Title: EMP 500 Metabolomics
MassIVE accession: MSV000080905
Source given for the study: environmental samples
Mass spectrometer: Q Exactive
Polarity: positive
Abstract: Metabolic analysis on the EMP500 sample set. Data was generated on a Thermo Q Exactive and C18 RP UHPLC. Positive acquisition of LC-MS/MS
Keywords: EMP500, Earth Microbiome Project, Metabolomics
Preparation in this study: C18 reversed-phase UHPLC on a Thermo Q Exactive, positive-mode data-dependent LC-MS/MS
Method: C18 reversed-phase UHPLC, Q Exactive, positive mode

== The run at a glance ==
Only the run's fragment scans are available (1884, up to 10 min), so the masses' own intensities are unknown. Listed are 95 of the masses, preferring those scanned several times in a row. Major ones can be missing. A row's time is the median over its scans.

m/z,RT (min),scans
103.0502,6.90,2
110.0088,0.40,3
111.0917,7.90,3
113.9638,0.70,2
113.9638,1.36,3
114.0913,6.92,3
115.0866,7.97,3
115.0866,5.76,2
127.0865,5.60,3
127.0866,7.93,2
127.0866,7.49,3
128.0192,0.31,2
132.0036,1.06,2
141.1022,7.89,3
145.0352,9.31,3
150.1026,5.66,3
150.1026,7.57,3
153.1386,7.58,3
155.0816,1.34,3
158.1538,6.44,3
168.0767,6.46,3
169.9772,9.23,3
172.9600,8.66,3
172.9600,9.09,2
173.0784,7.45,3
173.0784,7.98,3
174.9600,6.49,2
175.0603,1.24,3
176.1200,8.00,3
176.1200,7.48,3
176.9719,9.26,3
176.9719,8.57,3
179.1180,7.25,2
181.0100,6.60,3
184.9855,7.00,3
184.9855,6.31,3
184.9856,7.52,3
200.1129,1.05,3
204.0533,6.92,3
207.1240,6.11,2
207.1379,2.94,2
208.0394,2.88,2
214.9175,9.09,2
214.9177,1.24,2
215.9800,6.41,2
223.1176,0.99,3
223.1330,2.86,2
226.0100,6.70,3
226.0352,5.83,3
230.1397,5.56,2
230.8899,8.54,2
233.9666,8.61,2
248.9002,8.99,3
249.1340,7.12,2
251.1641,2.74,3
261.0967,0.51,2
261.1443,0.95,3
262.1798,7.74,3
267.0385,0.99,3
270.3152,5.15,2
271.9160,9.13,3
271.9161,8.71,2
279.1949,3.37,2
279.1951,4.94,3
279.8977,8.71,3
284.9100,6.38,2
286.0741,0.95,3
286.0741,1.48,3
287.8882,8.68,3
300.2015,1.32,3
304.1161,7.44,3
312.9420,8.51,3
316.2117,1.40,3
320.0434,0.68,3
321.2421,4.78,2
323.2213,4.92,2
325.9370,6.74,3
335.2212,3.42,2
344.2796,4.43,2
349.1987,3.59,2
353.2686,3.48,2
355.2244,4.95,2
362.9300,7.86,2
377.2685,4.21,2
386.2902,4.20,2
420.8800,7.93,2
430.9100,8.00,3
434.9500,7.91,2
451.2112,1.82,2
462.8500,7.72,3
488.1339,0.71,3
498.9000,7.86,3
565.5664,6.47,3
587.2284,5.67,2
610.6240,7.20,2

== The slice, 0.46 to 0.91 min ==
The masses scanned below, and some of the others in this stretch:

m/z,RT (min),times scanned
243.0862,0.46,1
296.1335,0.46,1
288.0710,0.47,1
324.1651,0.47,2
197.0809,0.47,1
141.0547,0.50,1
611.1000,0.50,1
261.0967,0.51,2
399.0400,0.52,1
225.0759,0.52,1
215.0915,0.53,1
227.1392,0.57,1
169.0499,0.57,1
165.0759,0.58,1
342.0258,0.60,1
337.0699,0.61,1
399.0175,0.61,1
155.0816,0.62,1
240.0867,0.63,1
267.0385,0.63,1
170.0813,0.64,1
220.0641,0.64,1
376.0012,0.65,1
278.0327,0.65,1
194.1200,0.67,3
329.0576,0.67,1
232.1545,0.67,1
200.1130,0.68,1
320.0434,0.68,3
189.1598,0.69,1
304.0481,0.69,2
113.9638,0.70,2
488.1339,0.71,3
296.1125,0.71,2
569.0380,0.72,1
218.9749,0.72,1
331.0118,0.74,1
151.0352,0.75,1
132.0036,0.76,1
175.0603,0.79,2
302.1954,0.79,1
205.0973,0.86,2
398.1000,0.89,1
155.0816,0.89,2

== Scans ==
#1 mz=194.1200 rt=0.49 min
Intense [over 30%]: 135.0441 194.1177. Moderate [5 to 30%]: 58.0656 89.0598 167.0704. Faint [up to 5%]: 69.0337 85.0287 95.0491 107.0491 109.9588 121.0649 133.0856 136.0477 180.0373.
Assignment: Ion C11H16NO2+, likely [M+H]+ of C11H15NO2; structure open.
Chance of each structure for C11H15NO2 [M+H]+: Butyl 4-aminobenzoate, CCCCOC(=O)c1ccc(N)cc1 (0.20) | pentyl pyridine-4-carboxylate, CCCCCOC(=O)c1ccncc1 (0.04) | something else (0.76)
Peak formulas, by exact mass: 58.0656 = C3H8N+ | 107.0491 = C7H7O+ (loss of C4H9NO) | 135.0441 = C8H7O2+ (loss of C3H9N) | 194.1177 = C11H16NO2+ (precursor)

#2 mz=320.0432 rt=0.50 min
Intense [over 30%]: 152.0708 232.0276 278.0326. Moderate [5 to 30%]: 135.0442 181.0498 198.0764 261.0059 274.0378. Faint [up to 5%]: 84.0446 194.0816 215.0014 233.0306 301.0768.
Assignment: Ion C11H14NO8S+, likely [M+H]+ of C11H13NO8S; structure open. Likely class: Carboxylic acids and derivatives.
Chance of each structure for C11H13NO8S [M+H]+: CC(=O)NC(Cc1ccc(O)c(OS(=O)(=O)O)c1)C(=O)O (in silico) (0.15) | CC(=O)NC(Cc1ccc(OS(=O)(=O)O)c(O)c1)C(=O)O (in silico) (0.06) | something else (0.79)
Peak formulas, by exact mass: 84.0446 = C4H6NO+ | 135.0442 = C8H7O2+ | 152.0708 = C8H10NO2+ | 181.0498 = C9H9O4+ | 198.0764 = C9H12NO4+ | 215.0014 = C8H7O5S+ | 232.0276 = C8H10NO5S+ (loss of C3H4O3) | 261.0059 = C9H9O7S+ (loss of C2H5NO) | 274.0378 = C10H12NO6S+ (loss of CH2O2) | 278.0326 = C9H12NO7S+ (loss of C2H2O)

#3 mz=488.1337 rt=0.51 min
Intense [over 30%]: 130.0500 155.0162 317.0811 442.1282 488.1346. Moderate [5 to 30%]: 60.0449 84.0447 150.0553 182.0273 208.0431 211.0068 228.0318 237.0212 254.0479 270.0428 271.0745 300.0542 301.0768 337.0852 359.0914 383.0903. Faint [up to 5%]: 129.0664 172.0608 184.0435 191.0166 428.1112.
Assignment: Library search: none. Tentative formulas, best first: C19H26N3O10S+, score 0.29. Losses from the precursor: CH2O2 to 442.1282. Low-mass fragments fit 130.0500 C5H8NO3+, 84.0447 C4H6NO+, 60.0449 C2H6NO+.

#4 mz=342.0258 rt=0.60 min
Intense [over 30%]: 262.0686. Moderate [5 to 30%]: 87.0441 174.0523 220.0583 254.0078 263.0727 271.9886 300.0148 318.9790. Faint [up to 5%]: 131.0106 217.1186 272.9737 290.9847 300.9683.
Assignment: Ion C11H13NNaO8S+, likely [M+Na]+ of C11H13NO8S; structure open. Likely class: Carboxylic acids and derivatives. Another ion of the same compound would help confirm this.
Peak formulas, by exact mass: 87.0441 = C4H7O2+ | 174.0523 = C8H9NNaO2+ | 220.0583 = C9H11NNaO4+ | 262.0686 = C11H13NNaO5+ (loss of SO3) | 300.0148 = C9H11NNaO7S+ (loss of C2H2O)

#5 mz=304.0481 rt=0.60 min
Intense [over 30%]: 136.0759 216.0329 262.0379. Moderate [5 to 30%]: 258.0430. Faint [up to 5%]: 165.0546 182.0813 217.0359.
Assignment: Ion C11H14NO7S+, likely [M+H]+ of C11H13NO7S; structure open.
Chance of each structure for C11H13NO7S [M+H]+: 2-acetamido-3-(4-sulfooxyphenyl)propanoic acid, CC(=O)NC(Cc1ccc(OS(=O)(=O)O)cc1)C(=O)O (in silico) (0.22) | something else (0.78)
Peak formulas, by exact mass: 136.0759 = C8H10NO+ | 165.0546 = C9H9O3+ | 182.0813 = C9H12NO3+ | 216.0329 = C8H10NO4S+ (loss of C3H4O3) | 258.0430 = C10H12NO5S+ (loss of CH2O2) | 262.0379 = C9H12NO6S+ (loss of C2H2O)

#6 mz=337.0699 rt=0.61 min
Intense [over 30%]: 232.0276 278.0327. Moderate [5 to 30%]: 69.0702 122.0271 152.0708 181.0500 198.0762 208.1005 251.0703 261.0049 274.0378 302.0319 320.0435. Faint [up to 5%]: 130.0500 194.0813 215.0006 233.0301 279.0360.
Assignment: Appears at about the same time as scan 2, and the two masses fit one molecule, C11H13NO8S, as [M+H]+ there and [M+NH4]+ here. The ion is then C11H17N2O8S+.
Chance of each structure for C11H13NO8S [M+NH4]+: CC(=O)NC(Cc1ccc(O)c(OS(=O)(=O)O)c1)C(=O)O (in silico) (0.12) | CC(=O)NC(Cc1ccc(OS(=O)(=O)O)c(O)c1)C(=O)O (in silico) (0.05) | something else (0.83)
Peak formulas, by exact mass: 69.0702 = C5H9+ | 122.0271 = C3H8NO2S+ | 130.0500 = C5H8NO3+ | 152.0708 = C8H10NO2+ | 181.0500 = C9H9O4+ | 198.0762 = C9H12NO4+ | 232.0276 = C8H10NO5S+ | 251.0703 = C8H15N2O5S+ (loss of C3H2O3) | 261.0049 = C9H9O7S+ (loss of C2H8N2O) | 274.0378 = C10H12NO6S+ (loss of CH5NO2) | 278.0327 = C9H12NO7S+ (loss of C2H5NO) | 302.0319 = C11H12NO7S+ (loss of H2O + NH3) | 320.0435 = C11H14NO8S+ (loss of NH3)

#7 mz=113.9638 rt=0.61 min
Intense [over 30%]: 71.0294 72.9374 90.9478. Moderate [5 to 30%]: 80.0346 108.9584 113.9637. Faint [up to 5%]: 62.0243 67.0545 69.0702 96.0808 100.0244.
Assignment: Probably not a sample metabolite as such: iron adduct ion, FeC2H4NO+.

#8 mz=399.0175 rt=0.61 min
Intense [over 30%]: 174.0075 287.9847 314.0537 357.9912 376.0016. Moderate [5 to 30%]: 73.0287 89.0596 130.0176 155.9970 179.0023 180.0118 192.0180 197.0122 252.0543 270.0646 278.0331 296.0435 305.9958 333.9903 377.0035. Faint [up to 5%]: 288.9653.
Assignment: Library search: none. No formula scored well. Low-mass fragments fit 89.0596 C4H9O2+, 73.0287 C3H5O2+.

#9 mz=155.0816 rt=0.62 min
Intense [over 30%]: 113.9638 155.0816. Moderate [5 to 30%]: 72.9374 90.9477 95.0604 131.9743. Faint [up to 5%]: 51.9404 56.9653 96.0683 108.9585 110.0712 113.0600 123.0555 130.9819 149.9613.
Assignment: Likely inorganic or metal-containing ion.

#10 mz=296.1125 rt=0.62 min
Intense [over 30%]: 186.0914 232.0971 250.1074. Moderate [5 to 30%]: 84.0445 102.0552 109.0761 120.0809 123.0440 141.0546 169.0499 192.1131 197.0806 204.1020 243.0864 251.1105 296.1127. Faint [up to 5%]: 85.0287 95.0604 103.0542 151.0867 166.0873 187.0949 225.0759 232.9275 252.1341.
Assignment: Ion C14H18NO6+, likely [M+H]+ of C14H17NO6; structure open. Likely class: Carboxylic acids and derivatives.
Chance of each structure for C14H17NO6 [M+H]+: 2-[[(1R)-1-carboxy-2-phenylethyl]amino]pentanedioic acid, O=C(O)CCC(NC(Cc1ccccc1)C(=O)O)C(=O)O (0.34) | something else (0.66)
Peak formulas, by exact mass: 84.0445 = C4H6NO+ | 85.0287 = C4H5O2+ | 102.0552 = C4H8NO2+ | 120.0809 = C8H10N+ | 123.0440 = C7H7O2+ | 141.0546 = C7H9O3+ | 166.0873 = C9H12NO2+ | 169.0499 = C8H9O4+ | 186.0914 = C12H12NO+ | 197.0806 = C10H13O4+ (loss of C4H5NO2) | 204.1020 = C12H14NO2+ (loss of C2H4O4) | 225.0759 = C11H13O5+ (loss of C3H5NO) | 232.0971 = C13H14NO3+ (loss of CH2O2 + H2O) | 243.0864 = C11H15O6+ (loss of C3H3N) | 250.1074 = C13H16NO4+ (loss of CH2O2) | 296.1127 = C14H18NO6+ (precursor)

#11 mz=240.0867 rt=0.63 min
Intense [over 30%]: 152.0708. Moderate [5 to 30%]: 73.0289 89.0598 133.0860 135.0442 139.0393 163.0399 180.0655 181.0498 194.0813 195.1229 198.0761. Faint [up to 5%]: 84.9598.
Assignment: Tentative: N-Acetyl-3-hydroxy-L-tyrosine (C11H13NO5, [M+H]+), CC(=O)NC(Cc1ccc(O)c(O)c1)C(=O)O, or a close isomer. Class: Organic acids and derivatives > Carboxylic acids and derivatives.
Peak formulas, by exact mass: 135.0442 = C8H7O2+ | 139.0393 = C7H7O3+ | 152.0708 = C8H10NO2+ (loss of C3H4O3) | 163.0399 = C9H7O3+ (loss of C2H7NO2) | 180.0655 = C9H10NO3+ (loss of C2H4O2) | 181.0498 = C9H9O4+ (loss of C2H5NO) | 194.0813 = C10H12NO3+ (loss of CH2O2) | 198.0761 = C9H12NO4+ (loss of C2H2O)

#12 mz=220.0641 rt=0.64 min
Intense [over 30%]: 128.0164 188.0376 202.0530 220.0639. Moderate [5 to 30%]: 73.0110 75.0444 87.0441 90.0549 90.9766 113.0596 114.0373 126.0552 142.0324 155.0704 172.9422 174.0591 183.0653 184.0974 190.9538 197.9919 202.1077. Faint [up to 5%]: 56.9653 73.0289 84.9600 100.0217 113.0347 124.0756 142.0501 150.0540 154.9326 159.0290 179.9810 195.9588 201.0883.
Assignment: Ion C8H14NO4S+, likely [M+H]+ of C8H13NO4S; structure open.
Chance of each structure for C8H13NO4S [M+H]+: CC1=NC2C(OC(CO)C(O)C2O)S1 (0.21) | something else (0.79)
Peak formulas, by exact mass: 73.0110 = C3H5S+ | 75.0444 = C3H7O2+ | 87.0441 = C4H7O2+ | 90.0549 = C3H8NO2+ | 100.0217 = C4H6NS+ | 113.0596 = C6H9O2+ | 114.0373 = C5H8NS+ | 126.0552 = C6H8NO2+ (loss of C2H6O2S) | 128.0164 = C5H6NOS+ (loss of C3H8O3) | 142.0324 = C6H8NOS+ (loss of C2H6O3) | 142.0501 = C6H8NO3+ (loss of C2H6OS) | 155.0704 = C8H11O3+ (loss of H3NOS) | 174.0591 = C7H12NO2S+ (loss of CH2O2) | 188.0376 = C7H10NO3S+ (loss of CH4O) | 202.0530 = C8H12NO3S+ (loss of H2O) | 220.0639 = C8H14NO4S+ (precursor)

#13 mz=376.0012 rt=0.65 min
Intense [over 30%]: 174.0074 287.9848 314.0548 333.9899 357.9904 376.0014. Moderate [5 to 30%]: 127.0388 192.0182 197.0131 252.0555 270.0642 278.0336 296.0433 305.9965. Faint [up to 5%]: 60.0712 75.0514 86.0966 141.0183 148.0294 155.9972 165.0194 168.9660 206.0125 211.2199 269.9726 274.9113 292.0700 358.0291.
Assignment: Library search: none. Tentative formulas, best first: C11H16KNO7PS+, score 0.15. Losses from the precursor: H2O to 357.9904, C2H2O to 333.9899, SO3 to 296.0433. Low-mass fragments fit 86.0966 C5H12N+.

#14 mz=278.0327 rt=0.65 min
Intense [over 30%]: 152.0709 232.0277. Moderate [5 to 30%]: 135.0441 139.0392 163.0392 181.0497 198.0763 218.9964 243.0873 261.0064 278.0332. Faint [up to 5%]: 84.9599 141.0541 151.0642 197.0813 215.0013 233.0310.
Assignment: Ion C9H12NO7S+, likely [M+H]+ of C9H11NO7S; structure open.
Chance of each structure for C9H11NO7S [M+H]+: DOPA sulfate, NC(Cc1ccc(O)c(OS(=O)(=O)O)c1)C(=O)O (0.18) | something else (0.82)
Peak formulas, by exact mass: 135.0441 = C8H7O2+ | 139.0392 = C7H7O3+ | 152.0709 = C8H10NO2+ | 181.0497 = C9H9O4+ (loss of H3NO3S) | 198.0763 = C9H12NO4+ (loss of SO3) | 215.0013 = C8H7O5S+ (loss of CH5NO2) | 218.9964 = C7H7O6S+ (loss of C2H5NO) | 232.0277 = C8H10NO5S+ (loss of CH2O2) | 261.0064 = C9H9O7S+ (loss of NH3) | 278.0332 = C9H12NO7S+ (precursor)

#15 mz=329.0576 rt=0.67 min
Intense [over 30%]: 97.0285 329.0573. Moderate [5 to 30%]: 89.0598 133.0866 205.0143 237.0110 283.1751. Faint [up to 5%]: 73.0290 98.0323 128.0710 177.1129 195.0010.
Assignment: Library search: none. No formula scored well. Low-mass fragments fit 89.0598 C4H9O2+.

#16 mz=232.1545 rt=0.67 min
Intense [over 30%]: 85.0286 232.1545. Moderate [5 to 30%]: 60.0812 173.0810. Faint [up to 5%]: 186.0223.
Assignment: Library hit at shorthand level: CAR 4:0 | C11H22NO4 | [M]+.
Peak formulas, by exact mass: 60.0812 = C3H10N+ | 85.0286 = C4H5O2+ | 173.0810 = C8H13O4+ (loss of C3H9N) | 232.1545 = C11H22NO4+ (precursor)

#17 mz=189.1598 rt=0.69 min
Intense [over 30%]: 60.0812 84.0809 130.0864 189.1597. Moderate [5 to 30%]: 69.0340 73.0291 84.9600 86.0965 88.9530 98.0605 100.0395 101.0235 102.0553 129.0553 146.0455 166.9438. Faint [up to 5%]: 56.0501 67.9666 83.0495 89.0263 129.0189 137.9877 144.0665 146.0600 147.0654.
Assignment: Composition C9H21N2O2+; not identified further. Likely class: Carboxylic acids and derivatives.
Peak formulas, by exact mass: 56.0501 = C3H6N+ | 60.0812 = C3H10N+ | 69.0340 = C4H5O+ | 73.0291 = C3H5O2+ | 83.0495 = C5H7O+ | 84.0809 = C5H10N+ | 86.0965 = C5H12N+ | 98.0605 = C5H8NO+ | 100.0395 = C4H6NO2+ | 102.0553 = C4H8NO2+ (loss of C5H13N) | 130.0864 = C6H12NO2+ (loss of C3H9N) | 189.1597 = C9H21N2O2+ (precursor)

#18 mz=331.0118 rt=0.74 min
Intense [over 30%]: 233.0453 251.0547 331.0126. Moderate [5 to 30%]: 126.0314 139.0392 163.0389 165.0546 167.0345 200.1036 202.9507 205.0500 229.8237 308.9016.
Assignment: Ion C12H11O9S+, likely [M+H]+ of C12H10O9S; structure open. Likely class: Organic sulfuric acids and derivatives.
Chance of each structure for C12H10O9S [M+H]+: O=S(=O)(O)Oc1cc(O)c(-c2c(O)cc(O)cc2O)c(O)c1 (0.41) | O=S(=O)(O)Oc1cc(O)cc(O)c1-c1c(O)cc(O)cc1O (in silico) (0.08) | something else (0.51)
Peak formulas, by exact mass: 139.0392 = C7H7O3+ | 163.0389 = C9H7O3+ | 165.0546 = C9H9O3+ | 167.0345 = C8H7O4+ | 205.0500 = C11H9O4+ | 233.0453 = C12H9O5+ (loss of H2O4S) | 251.0547 = C12H11O6+ (loss of SO3) | 331.0126 = C12H11O9S+ (precursor)

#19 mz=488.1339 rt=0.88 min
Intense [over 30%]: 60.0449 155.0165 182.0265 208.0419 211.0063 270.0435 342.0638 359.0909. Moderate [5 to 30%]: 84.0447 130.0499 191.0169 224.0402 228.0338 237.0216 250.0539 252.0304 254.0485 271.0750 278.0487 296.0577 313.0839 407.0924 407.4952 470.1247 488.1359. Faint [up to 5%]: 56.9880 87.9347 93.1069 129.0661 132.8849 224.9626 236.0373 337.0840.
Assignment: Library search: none. Tentative formulas, best first: C22H27NNaO8S+, score 0.21. Losses from the precursor: C5H7NO3 to 359.0909. Low-mass fragments fit 130.0499 C5H8NO3+, 84.0447 C4H6NO+, 60.0449 C2H6NO+.

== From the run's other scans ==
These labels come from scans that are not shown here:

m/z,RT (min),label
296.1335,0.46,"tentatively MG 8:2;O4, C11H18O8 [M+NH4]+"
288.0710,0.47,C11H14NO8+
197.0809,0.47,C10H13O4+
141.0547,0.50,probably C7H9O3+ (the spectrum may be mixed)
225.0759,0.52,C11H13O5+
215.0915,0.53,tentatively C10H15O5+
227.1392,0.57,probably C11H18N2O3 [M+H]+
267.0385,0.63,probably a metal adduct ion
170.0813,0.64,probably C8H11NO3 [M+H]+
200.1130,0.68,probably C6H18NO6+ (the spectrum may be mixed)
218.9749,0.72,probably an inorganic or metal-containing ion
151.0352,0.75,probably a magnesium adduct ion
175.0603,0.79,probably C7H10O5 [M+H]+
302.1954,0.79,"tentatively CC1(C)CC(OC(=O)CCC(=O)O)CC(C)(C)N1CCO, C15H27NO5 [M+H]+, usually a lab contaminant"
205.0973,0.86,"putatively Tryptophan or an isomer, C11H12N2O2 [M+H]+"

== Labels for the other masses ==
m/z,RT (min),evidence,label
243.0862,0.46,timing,probably [M+H-2H2O]+ of the molecule that gives 296.1335 (tentatively MG 8:2;O4)
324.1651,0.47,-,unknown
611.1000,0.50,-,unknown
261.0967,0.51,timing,probably [M+H-H2O]+ of the molecule that gives 296.1335 (tentatively MG 8:2;O4)
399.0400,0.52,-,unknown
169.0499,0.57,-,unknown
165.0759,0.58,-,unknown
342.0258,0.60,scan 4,probably C11H13NO8S [M+Na]+
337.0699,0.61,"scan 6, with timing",probably [M+NH4]+ of the molecule that gives 320.0434 (C11H13NO8S)
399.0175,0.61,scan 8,unknown
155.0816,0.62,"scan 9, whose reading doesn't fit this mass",unknown
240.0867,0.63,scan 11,"tentatively N-Acetyl-3-hydroxy-L-tyrosine or an isomer, C11H13NO5 [M+H]+"
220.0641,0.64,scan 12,probably C8H13NO4S [M+H]+
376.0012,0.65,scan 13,unknown
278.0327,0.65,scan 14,probably C9H11NO7S [M+H]+
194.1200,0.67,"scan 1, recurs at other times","probably C11H15NO2 [M+H]+ (perhaps background, or a peak's tail)"
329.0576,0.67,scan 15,unknown
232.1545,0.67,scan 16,"putatively CAR 4:0, C11H22NO4 [M]+"
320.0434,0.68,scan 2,probably C11H13NO8S [M+H]+
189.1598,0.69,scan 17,C9H21N2O2+
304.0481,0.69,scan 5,probably C11H13NO7S [M+H]+
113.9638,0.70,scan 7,probably an iron adduct ion
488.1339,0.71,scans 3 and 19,unknown
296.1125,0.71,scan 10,probably C14H17NO6 [M+H]+
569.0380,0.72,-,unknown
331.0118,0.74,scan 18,probably C12H10O9S [M+H]+
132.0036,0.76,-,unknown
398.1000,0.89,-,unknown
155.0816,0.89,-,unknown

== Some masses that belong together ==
- At 0.46 min, 3 masses probably come from one molecule, tentatively MG 8:2;O4 (C11H18O8): 296.1335 [M+NH4]+, 261.0967 [M+H-H2O]+ and 243.0862 [M+H-2H2O]+.
- At 0.68 min, 2 masses probably come from one molecule, C11H13NO8S: 320.0434 [M+H]+ and 337.0699 [M+NH4]+.